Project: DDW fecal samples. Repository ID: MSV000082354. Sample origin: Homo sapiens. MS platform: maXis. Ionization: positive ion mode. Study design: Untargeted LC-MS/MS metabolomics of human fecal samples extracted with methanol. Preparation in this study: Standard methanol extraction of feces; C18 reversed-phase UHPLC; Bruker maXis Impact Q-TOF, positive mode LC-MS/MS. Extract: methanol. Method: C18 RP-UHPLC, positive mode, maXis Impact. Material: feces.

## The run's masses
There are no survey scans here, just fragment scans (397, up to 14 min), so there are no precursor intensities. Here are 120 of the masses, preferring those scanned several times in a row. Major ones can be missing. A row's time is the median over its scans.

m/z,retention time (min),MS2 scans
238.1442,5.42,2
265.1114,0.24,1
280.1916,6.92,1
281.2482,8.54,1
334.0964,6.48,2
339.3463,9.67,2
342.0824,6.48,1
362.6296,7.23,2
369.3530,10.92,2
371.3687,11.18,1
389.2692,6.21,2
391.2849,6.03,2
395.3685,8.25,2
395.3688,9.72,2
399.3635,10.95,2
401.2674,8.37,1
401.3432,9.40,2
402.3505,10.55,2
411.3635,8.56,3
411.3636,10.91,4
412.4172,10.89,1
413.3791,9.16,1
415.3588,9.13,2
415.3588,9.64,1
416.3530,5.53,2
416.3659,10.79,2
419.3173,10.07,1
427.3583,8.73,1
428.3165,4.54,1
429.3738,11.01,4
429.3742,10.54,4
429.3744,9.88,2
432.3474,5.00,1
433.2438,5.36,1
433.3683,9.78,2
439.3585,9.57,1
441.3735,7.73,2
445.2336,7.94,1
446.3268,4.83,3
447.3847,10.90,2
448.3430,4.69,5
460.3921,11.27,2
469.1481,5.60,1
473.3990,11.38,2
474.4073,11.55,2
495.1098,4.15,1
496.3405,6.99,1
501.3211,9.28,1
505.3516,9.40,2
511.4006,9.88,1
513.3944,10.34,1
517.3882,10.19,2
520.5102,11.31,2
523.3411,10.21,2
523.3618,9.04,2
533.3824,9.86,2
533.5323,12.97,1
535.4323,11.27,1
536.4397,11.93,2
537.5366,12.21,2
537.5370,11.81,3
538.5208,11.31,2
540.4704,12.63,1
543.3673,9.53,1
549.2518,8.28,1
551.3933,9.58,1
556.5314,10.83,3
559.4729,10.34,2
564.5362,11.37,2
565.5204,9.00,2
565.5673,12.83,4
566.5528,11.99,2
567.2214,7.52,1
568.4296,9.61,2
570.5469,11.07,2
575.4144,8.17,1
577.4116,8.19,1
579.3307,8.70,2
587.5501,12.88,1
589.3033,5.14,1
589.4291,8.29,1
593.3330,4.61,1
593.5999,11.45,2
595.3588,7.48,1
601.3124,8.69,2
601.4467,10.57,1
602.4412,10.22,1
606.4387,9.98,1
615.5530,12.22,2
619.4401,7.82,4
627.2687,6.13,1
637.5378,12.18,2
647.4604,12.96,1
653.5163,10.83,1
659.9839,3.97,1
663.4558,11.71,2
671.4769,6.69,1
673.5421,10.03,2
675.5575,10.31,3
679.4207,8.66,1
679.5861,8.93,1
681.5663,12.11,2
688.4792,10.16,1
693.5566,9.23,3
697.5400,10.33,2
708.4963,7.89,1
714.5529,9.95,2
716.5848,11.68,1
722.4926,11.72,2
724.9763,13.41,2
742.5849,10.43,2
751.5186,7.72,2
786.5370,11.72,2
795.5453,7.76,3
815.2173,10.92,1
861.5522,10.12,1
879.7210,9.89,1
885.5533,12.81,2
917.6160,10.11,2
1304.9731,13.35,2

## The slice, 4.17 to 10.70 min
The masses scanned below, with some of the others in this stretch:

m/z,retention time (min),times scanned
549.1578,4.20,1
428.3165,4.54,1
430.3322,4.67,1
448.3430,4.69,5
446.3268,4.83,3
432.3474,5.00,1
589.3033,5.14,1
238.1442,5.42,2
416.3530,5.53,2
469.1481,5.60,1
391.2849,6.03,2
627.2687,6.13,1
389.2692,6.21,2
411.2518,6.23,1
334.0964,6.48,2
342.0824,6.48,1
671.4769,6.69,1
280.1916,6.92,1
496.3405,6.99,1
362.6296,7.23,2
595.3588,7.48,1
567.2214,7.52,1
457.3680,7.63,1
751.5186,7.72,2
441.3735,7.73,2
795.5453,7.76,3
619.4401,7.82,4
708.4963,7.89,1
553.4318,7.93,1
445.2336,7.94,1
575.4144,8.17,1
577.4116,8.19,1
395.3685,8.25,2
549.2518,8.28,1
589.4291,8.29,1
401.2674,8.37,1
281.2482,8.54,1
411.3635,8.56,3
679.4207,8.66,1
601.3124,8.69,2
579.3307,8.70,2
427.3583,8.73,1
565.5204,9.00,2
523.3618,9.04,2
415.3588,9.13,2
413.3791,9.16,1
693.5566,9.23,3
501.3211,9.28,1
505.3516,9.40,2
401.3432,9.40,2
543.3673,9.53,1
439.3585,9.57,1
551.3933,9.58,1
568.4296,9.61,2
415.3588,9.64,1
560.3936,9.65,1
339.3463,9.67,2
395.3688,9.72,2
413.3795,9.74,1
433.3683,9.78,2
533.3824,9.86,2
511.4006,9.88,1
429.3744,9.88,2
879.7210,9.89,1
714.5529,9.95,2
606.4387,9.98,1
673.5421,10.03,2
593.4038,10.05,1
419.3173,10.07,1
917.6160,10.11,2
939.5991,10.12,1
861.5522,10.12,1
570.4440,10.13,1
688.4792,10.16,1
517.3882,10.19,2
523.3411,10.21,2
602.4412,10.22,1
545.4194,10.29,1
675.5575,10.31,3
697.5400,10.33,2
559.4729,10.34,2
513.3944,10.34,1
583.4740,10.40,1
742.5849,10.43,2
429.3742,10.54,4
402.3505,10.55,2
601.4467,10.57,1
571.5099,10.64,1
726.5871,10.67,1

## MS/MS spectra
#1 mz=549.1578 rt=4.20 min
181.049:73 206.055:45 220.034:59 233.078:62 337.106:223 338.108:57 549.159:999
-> Best ion formula, uncertain: C24H30NaO13+. Another ion of the same compound would help confirm this. (p = 0.71).
Annotated peaks:
m/z 181.049 C9H9O4+
m/z 206.055 C9H11NaO4+•
m/z 220.034 C9H9NaO5+•
m/z 233.078 C11H14NaO4+
m/z 337.106 C18H18NaO5+
m/z 549.159 C24H30NaO13+ (precursor)

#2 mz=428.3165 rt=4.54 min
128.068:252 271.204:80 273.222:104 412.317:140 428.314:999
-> Best ion formula, uncertain: C27H42NO3+.

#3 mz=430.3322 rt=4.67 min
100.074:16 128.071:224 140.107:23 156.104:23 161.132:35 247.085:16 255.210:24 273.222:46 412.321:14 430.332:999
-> Likely formula C27H43NO3 ([M+H]+, ion C27H44NO3+). (p = 0.86). Likely class: Steroids and steroid derivatives.
Annotated peaks:
m/z 128.071 C6H10NO2+
m/z 140.107 C8H14NO+
m/z 161.132 C12H17+
m/z 273.222 C19H29O+
m/z 412.321 C27H42NO2+
m/z 430.332 C27H44NO3+ (precursor)

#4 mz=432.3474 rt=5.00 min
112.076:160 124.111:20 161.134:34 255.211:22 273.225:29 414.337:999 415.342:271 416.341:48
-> Tentatively CC1CNC2C(C)C3C(CC4C5CCC6CC(O)CCC6(C)C5CCC43C)OC2(O)C1 or a related isomer (C27H45NO3, [M+H]+). (p = 0.51). Likely class: Steroids and steroid derivatives.
Annotated peaks:
m/z 112.076 C6H10NO+
m/z 414.337 C27H44NO2+
Ranked candidates for C27H45NO3 [M+H]+:
CC1CNC2C(C)C3C(CC4C5CCC6CC(O)CCC6(C)C5CCC43C)OC2(O)C1 0.35
CC1CNC2(CC1O)OC1CC3C4CCC5CC(O)CCC5(C)C4CCC3(C)C1C2C 0.06
Peimine, CC1CCC2N(C1)CC1C3CC4C(CC(O)C5CC(O)CCC54C)C3CCC1C2(C)O 0.03
not listed 0.56

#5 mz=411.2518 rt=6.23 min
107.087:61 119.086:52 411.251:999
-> Composition C24H36NaO4+; not identified further. Another ion of the same compound would help confirm this.

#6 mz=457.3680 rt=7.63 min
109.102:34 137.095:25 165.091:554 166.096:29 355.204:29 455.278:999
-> Best ion formula, uncertain: C30H49O3+.

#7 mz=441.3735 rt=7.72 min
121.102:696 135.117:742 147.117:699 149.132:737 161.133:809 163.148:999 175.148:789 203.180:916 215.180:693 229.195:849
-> Soyaspongenol C, C30H48O2, [M+H]+, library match (level 2). SMILES CC1(C)C=CC2(C)CCC3(C)C(=CCC4C5(C)CCC(O)C(C)(CO)C5CCC43C)C2C1 Regioisomers cannot be ruled out by MS2.
Annotated peaks:
m/z 121.102 C9H13+
m/z 135.117 C10H15+
m/z 147.117 C11H15+
m/z 149.132 C11H17+
m/z 161.133 C12H17+
m/z 163.148 C12H19+
m/z 175.148 C13H19+
m/z 203.180 C15H23+
m/z 215.180 C16H23+
m/z 229.195 C17H25+

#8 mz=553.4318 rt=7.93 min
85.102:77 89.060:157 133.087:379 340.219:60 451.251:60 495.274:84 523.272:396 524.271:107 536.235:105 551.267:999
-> By mass alone: 133.087 C6H13O3+, 89.060 C4H9O2+.

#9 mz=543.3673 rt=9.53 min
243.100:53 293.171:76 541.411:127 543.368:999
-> Best ion formula, uncertain: C31H52NaO6+. Another ion of the same compound would help confirm this.

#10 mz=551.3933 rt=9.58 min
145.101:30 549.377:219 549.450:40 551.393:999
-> Best ion formula, uncertain: C30H56NaO7+. A better scan would help confirm this.

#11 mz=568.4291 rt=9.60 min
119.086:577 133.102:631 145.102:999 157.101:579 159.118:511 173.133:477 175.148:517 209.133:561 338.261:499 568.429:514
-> By mass alone: 173.133 C13H17+, 157.101 C12H13+, 145.102 C11H13+, 133.102 C10H13+, 119.086 C9H11+. Candidate ion formulas, none certain: C36H59NO2P+, score 0.14.

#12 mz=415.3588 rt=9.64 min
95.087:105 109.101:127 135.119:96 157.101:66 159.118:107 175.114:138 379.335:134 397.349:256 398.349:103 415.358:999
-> Likely formula C28H46O2 ([M+H]+, ion C28H47O2+). (p = 0.81). Likely class: Steroids and steroid derivatives.
Annotated peaks:
m/z 95.087 C7H11+
m/z 109.101 C8H13+
m/z 157.101 C12H13+
m/z 159.118 C12H15+
m/z 379.335 C28H43+
m/z 397.349 C28H45O+
m/z 415.358 C28H47O2+ (precursor)
Ranked candidates for C28H46O2 [M+H]+:
CC(C)C(C)CCC(C)C1CCC2C3C(C=O)=C4CC(O)CCC4(C)C3CCC12C 0.17
7-Ketocampesterol, CC(C)C(C)CCC(C)C1CCC2C3C(=O)C=C4CC(O)CCC4(C)C3CCC12C 0.12
CCC(CCCC1CCC2C3C(=O)C=C4CC(O)CCC4(C)C3CCC12C)C(C)C 0.03
not listed 0.68

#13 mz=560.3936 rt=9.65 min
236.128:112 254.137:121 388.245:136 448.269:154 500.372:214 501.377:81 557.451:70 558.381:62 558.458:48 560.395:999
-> Likely formula C31H55NO6 ([M+Na]+, ion C31H55NNaO6+). (p = 0.83).
Annotated peaks:
m/z 236.128 C13H18NO3+
m/z 254.137 C11H21NNaO4+
m/z 388.245 C21H35NNaO4+
m/z 448.269 C23H39NNaO6+
m/z 500.372 C29H51NNaO4+
m/z 560.395 C31H55NNaO6+ (precursor)

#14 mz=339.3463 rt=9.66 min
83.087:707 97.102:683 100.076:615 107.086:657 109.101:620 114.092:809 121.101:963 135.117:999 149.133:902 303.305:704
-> By mass alone: 135.117 C10H15+, 121.101 C9H13+, 114.092 C6H12NO+, 109.101 C8H13+, 107.086 C8H11+, 100.076 C5H10NO+, 97.102 C7H13+.

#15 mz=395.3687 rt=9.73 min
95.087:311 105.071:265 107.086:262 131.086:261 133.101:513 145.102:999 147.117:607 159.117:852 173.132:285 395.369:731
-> Best ion formula, uncertain: C29H47+. (p = 0.88). Likely class: Steroids and steroid derivatives.
Annotated peaks:
m/z 95.087 C7H11+
m/z 105.071 C8H9+
m/z 107.086 C8H11+
m/z 131.086 C10H11+
m/z 133.101 C10H13+
m/z 145.102 C11H13+
m/z 147.117 C11H15+
m/z 159.117 C12H15+
m/z 173.132 C13H17+
m/z 395.369 C29H47+ (precursor)
Ranked candidates:
Ikshusterol, CCC(CCC(C)C1CCC2C3C(O)C=C4CC(O)CCC4(C)C3CCC12C)C(C)C as [M+H-2H2O]+ 0.19
Stigmast-4-ene-3,6-diol, CCC(CCC(C)C1CCC2C3CC(O)C4=CC(O)CCC4(C)C3CCC12C)C(C)C as [M+H-2H2O]+ 0.04
CCC(CCC(C)C1CCC2C3C=CC4=CC=CCC4(C)C3CCC12C)C(C)C as [M+H]+ 0.04
not listed 0.73

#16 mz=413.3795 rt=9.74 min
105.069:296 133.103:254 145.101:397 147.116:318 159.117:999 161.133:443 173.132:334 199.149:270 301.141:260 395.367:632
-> Best ion formula, uncertain: C29H49O+. Another ion of the same compound would help confirm this. (p = 0.74).
Annotated peaks:
m/z 145.101 C11H13+
m/z 159.117 C12H15+
m/z 161.133 C12H17+
m/z 173.132 C13H17+
m/z 199.149 C15H19+
m/z 395.367 C29H47+

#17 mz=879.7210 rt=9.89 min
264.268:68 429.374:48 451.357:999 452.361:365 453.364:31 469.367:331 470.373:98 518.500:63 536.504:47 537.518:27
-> Best ion formula, uncertain: C58H96NaO4+. (p = 0.88). Likely class: Steroids and steroid derivatives.
Annotated peaks:
m/z 429.374 C29H49O2+

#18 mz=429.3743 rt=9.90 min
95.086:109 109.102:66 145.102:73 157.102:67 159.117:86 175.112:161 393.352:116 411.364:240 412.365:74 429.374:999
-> Tentatively CCC(CCC(C)C1CCC2C3C(=O)C=C4CC(O)CCC4(C)C3CCC12C)C(C)C or a related isomer (C29H48O2, [M+H]+). (p = 0.51).
Annotated peaks:
m/z 95.086 C7H11+
m/z 109.102 C8H13+
m/z 145.102 C11H13+
m/z 157.102 C12H13+
m/z 159.117 C12H15+
m/z 175.112 C12H15O+
m/z 393.352 C29H45+
m/z 411.364 C29H47O+
m/z 429.374 C29H49O2+ (precursor)
Ranked candidates for C29H48O2 [M+H]+:
CCC(CCC(C)C1CCC2C3C(=O)C=C4CC(O)CCC4(C)C3CCC12C)C(C)C 0.24
6alpha-hydroxystigmast-4-en-3-one, CCC(CCC(C)C1CCC2C3CC(O)C4=CC(=O)CCC4(C)C3CCC12C)C(C)C 0.10
CCC(CCC(C)C1CCC2C3C(C=O)=C4CC(O)CCC4(C)C3CCC12C)C(C)C 0.05
not listed 0.61

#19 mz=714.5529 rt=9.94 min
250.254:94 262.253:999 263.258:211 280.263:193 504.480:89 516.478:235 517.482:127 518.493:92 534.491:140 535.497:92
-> Tentatively the lipid HexCer 34:2;O3 (C40H75NO9, [M+H]+). (p = 0.53).
Annotated peaks:
m/z 250.254 C17H32N+
m/z 262.253 C18H32N+
m/z 280.263 C18H34NO+
m/z 504.480 C33H62NO2+
m/z 516.478 C34H62NO2+
m/z 517.482 C31H65O5+
m/z 518.493 C34H64NO2+
m/z 534.491 C34H64NO3+

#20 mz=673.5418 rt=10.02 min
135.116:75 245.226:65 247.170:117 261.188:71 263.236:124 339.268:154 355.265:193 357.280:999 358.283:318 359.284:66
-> Best ion formula, uncertain: C42H73O6+. (p = 0.55).
Annotated peaks:
m/z 135.116 C10H15+
m/z 245.226 C18H29+
m/z 247.170 C16H23O2+
m/z 339.268 C24H35O+
m/z 355.265 C24H35O2+
m/z 357.280 C24H37O2+
Ranked candidates for C42H72O6 [M+H]+:
CCCCCCC(O)CC=CCCCCCCCC(=O)OC1CCC2(C)C(CCC3C2CC(O)C2(C)C(C(C)CCC(=O)O)CCC32)C1 (in silico) 0.07
CCCCCCC(O)CC=CCCCCCCCC(=O)OC1CCC2(C)C(C1)CC(O)C1C2CCC2(C)C(C(C)CCC(=O)O)CCC12 (in silico) 0.04
not listed 0.89

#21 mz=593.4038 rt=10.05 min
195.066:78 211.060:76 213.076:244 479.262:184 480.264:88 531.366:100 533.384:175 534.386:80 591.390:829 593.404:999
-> Likely formula C32H58O8 ([M+Na]+, ion C32H58NaO8+).

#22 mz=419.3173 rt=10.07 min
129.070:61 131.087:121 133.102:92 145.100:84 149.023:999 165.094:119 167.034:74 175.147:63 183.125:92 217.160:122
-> Likely formula C26H42O4 ([M+H]+, ion C26H43O4+). (p = 0.85). Likely class: Benzene and substituted derivatives.
Annotated peaks:
m/z 129.070 C10H9+
m/z 133.102 C10H13+
m/z 149.023 C8H5O3+
m/z 167.034 C8H7O4+
m/z 217.160 C15H21O+

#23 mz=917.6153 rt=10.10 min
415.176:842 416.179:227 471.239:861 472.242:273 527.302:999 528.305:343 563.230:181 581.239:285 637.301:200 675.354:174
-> [M+H]+ of C56H84O10; best candidate, uncertain: CC(C)(C)c1cc(CCC(=O)OCC(CO)(COC(=O)CCc2cc(C(C)(C)C)c(O)c(C(C)(C)C)c2)COC(=O)CCc2cc(C(C)(C)C)c(O)c(C(C)(C)C)c2)cc(C(C)(C)C)c1O. A better scan would help confirm this. (p = 0.68).
Annotated peaks:
m/z 415.176 C23H27O7+
m/z 471.239 C27H35O7+
m/z 527.302 C31H43O7+
m/z 563.230 C32H35O9+
m/z 581.239 C32H37O10+
m/z 637.301 C36H45O10+
m/z 675.354 C40H51O9+
Ranked candidates for C56H84O10 [M+H]+:
CC(C)(C)c1cc(CCC(=O)OCC(CO)(COC(=O)CCc2cc(C(C)(C)C)c(O)c(C(C)(C)C)c2)COC(=O)CCc2cc(C(C)(C)C)c(O)c(C(C)(C)C)c2)cc(C(C)(C)C)c1O 0.68
not listed 0.32

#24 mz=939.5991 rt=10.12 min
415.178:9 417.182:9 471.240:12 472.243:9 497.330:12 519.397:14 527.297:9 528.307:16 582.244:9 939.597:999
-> Elutes with scan 23, and together they fit one molecule, C56H84O10, as [M+H]+ there and [M+Na]+ here. [M+Na]+ of C56H84O10; best candidate, uncertain: CC(C)(C)c1cc(CCC(=O)OCC(CO)(COC(=O)CCc2cc(C(C)(C)C)c(O)c(C(C)(C)C)c2)COC(=O)CCc2cc(C(C)(C)C)c(O)c(C(C)(C)C)c2)cc(C(C)(C)C)c1O. Another ion of the same compound would help confirm this. (p = 0.68).
Annotated peaks:
m/z 417.182 C28H26NaO2+
m/z 471.240 C27H35O7+
m/z 527.297 C29H44NaO7+
m/z 582.244 C30H39NaO10+•
m/z 939.597 C56H84NaO10+ (precursor)

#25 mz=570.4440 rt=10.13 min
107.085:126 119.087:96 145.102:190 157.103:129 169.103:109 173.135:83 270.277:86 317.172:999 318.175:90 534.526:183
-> By mass alone: 145.102 C11H13+.

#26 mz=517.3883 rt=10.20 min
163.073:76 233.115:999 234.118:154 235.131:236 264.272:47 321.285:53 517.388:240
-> Likely formula C30H54O5 ([M+Na]+, ion C30H54NaO5+). (p = 0.88).
Annotated peaks:
m/z 163.073 C8H12NaO2+
m/z 233.115 C12H18NaO3+
m/z 235.131 C12H20NaO3+
m/z 517.388 C30H54NaO5+ (precursor)

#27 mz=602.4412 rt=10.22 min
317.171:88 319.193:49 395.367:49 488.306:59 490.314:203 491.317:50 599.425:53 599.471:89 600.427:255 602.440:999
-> No annotation.

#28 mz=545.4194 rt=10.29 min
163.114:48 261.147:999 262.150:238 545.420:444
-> Best ion formula, uncertain: C32H58NaO5+. (p = 0.73).
Annotated peaks:
m/z 261.147 C14H22NaO3+
m/z 545.420 C32H58NaO5+ (precursor)

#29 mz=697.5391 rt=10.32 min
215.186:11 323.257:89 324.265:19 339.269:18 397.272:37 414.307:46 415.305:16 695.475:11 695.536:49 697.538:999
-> Best ion formula, uncertain: C42H74NaO6+. (p = 0.54).
Annotated peaks:
m/z 323.257 C18H36NaO3+
m/z 339.269 C24H35O+
m/z 397.272 C24H38NaO3+
Ranked candidates for C42H74O6 [M+Na]+:
CCCCCCC(O)CCCCCCCCCCC(=O)OC1CCC2(C)C(CCC3C2CC(O)C2(C)C(C(C)CCC(=O)O)CCC32)C1 (in silico) 0.11
not listed 0.89

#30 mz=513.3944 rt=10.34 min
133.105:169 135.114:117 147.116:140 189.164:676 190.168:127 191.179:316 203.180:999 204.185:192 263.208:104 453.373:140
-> Losses from the precursor: C2H4O2 to 453.373.

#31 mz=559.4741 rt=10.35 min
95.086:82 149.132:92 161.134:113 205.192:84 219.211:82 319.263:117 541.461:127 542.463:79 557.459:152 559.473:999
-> Best ion formula, uncertain: C36H63O4+.

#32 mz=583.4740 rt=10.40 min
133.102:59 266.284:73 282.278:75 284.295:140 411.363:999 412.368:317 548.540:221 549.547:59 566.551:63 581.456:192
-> Best ion formula, uncertain: C38H63O4+. (p = 0.54).
Annotated peaks:
m/z 133.102 C10H13+
m/z 411.363 C29H47O+

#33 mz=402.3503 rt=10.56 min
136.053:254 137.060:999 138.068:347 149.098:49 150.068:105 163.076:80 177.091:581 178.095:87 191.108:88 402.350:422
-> Candidate ion formulas, none certain: C23H49NO2P+, score 0.11.

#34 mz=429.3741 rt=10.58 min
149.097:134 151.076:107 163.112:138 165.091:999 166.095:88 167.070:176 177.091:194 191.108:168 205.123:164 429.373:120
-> Best ion formula, uncertain: C29H49O2+. (p = 0.58).
Annotated peaks:
m/z 149.097 C10H13O+
m/z 151.076 C9H11O2+
m/z 163.112 C11H15O+
m/z 165.091 C10H13O2+
m/z 177.091 C11H13O2+
m/z 191.108 C12H15O2+
m/z 205.123 C13H17O2+
m/z 429.373 C29H49O2+ (precursor)

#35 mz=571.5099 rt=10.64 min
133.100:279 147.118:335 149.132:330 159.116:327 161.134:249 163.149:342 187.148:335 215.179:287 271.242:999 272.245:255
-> Best ion formula, uncertain: C38H67O3+. (p = 0.80).
Annotated peaks:
m/z 147.118 C11H15+
m/z 149.132 C11H17+
m/z 161.134 C12H17+
m/z 187.148 C14H19+
m/z 215.179 C16H23+
m/z 271.242 C20H31+

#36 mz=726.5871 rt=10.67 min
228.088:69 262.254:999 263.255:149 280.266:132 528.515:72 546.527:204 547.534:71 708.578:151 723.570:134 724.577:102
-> Tentatively the lipid HexCer 36:2;O2 (C42H79NO8, [M+H]+). (p = 0.63).
Annotated peaks:
m/z 228.088 C10H14NO5+
m/z 262.254 C18H32N+
m/z 528.515 C36H66NO+
m/z 546.527 C36H68NO2+
m/z 708.578 C42H78NO7+

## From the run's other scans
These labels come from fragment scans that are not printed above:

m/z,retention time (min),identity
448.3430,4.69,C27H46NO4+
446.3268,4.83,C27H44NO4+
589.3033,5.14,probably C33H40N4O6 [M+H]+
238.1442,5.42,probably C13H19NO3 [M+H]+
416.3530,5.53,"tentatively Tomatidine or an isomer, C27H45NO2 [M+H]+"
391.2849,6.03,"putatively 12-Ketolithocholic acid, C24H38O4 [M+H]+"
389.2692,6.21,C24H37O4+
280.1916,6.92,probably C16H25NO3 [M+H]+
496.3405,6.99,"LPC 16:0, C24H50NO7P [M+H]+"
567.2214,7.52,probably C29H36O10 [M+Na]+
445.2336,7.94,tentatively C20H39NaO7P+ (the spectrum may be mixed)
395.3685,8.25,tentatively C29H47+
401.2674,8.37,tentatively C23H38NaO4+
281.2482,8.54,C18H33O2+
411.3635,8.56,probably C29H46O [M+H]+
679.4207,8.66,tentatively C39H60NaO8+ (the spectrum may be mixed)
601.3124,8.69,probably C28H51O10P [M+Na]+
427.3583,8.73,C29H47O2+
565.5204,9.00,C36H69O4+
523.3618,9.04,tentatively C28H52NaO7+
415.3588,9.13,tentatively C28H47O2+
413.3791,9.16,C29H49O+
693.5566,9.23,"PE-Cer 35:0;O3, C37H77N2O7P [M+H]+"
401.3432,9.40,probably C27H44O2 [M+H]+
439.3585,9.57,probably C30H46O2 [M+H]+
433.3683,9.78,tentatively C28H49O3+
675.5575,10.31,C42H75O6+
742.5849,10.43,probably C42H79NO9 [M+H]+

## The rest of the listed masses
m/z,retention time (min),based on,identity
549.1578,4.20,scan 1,tentatively C24H30NaO13+
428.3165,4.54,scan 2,tentatively C27H42NO3+
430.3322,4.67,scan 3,probably C27H43NO3 [M+H]+
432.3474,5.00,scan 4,"tentatively CC1CNC2C(C)C3C(CC4C5CCC6CC(O)CCC6(C)C5CCC43C)OC2(O)C1 or an isomer, C27H45NO3 [M+H]+"
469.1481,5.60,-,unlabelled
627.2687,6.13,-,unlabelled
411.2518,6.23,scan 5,probably C24H36NaO4+
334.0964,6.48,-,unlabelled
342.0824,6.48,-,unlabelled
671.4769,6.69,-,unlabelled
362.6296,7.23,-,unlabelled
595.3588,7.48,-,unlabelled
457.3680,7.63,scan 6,tentatively C30H49O3+
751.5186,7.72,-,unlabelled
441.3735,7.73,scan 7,"putatively Soyaspongenol C, C30H48O2 [M+H]+"
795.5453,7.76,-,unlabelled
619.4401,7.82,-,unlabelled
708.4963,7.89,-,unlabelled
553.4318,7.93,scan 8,unlabelled
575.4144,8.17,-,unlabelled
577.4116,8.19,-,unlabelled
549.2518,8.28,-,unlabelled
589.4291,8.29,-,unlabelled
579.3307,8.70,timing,probably [M+H]+ of the molecule that gives 601.3124 (C28H51O10P)
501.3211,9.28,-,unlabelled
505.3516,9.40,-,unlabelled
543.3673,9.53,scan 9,tentatively C31H52NaO6+
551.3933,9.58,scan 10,tentatively C30H56NaO7+
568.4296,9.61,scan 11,unlabelled
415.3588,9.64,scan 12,probably C28H46O2 [M+H]+
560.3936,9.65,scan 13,probably C31H55NO6 [M+Na]+
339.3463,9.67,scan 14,unlabelled
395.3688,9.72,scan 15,tentatively C29H47+
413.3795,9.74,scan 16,tentatively C29H49O+
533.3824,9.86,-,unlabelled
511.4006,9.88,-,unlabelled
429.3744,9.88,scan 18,"tentatively CCC(CCC(C)C1CCC2C3C(=O)C=C4CC(O)CCC4(C)C3CCC12C)C(C)C or an isomer, C29H48O2 [M+H]+"
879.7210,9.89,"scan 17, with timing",probably [2M+Na]+ of the molecule that gives 429.3744 (C29H48O2)
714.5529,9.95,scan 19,"tentatively HexCer 34:2;O3, C40H75NO9 [M+H]+"
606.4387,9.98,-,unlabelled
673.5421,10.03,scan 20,tentatively C42H73O6+
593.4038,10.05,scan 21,probably C32H58O8 [M+Na]+
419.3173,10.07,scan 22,probably C26H42O4 [M+H]+
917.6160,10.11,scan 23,"tentatively CC(C)(C)c1cc(CCC(=O)OCC(CO)(COC(=O)CCc2cc(C(C)(C)C)c(O)c(C(C)(C)C)c2)COC(=O)CCc2cc(C(C)(C)C)c(O)c(C(C)(C)C)c2)cc(C(C)(C)C)c1O, C56H84O10 [M+H]+, usually a lab contaminant"
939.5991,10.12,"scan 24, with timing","probably [M+Na]+ of the molecule that gives 917.6160 (C56H84O10), usually a lab contaminant"
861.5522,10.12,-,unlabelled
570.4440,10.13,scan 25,unlabelled
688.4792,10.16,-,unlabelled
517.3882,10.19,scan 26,probably C30H54O5 [M+Na]+
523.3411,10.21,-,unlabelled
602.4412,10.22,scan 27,unlabelled
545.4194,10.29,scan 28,tentatively C32H58NaO5+
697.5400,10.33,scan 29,tentatively C42H74NaO6+
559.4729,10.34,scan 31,tentatively C36H63O4+
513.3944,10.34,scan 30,unlabelled
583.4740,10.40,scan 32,tentatively C38H63O4+
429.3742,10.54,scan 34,tentatively C29H49O2+
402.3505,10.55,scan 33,unlabelled
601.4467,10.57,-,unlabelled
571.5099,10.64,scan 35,tentatively C38H67O3+
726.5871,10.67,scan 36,"tentatively HexCer 36:2;O2, C42H79NO8 [M+H]+"

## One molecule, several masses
- At 8.69 min, 2 masses probably come from one molecule, C28H51O10P: 601.3124 [M+Na]+ and 579.3307 [M+H]+.
- At 9.88 min, 2 masses probably come from one molecule, tentatively CCC(CCC(C)C1CCC2C3C(=O)C=C4CC(O)CCC4(C)C3CCC12C)C(C)C or an isomer (C29H48O2): 429.3744 [M+H]+ and 879.7210 [2M+Na]+.
- At 10.11 min, 2 masses probably come from one molecule, tentatively CC(C)(C)c1cc(CCC(=O)OCC(CO)(COC(=O)CCc2cc(C(C)(C)C)c(O)c(C(C)(C)C)c2)COC(=O)CCc2cc(C(C)(C)C)c(O)c(C(C)(C)C)c2)cc(C(C)(C)C)c1O (C56H84O10), usually a lab contaminant: 917.6160 [M+H]+ and 939.5991 [M+Na]+.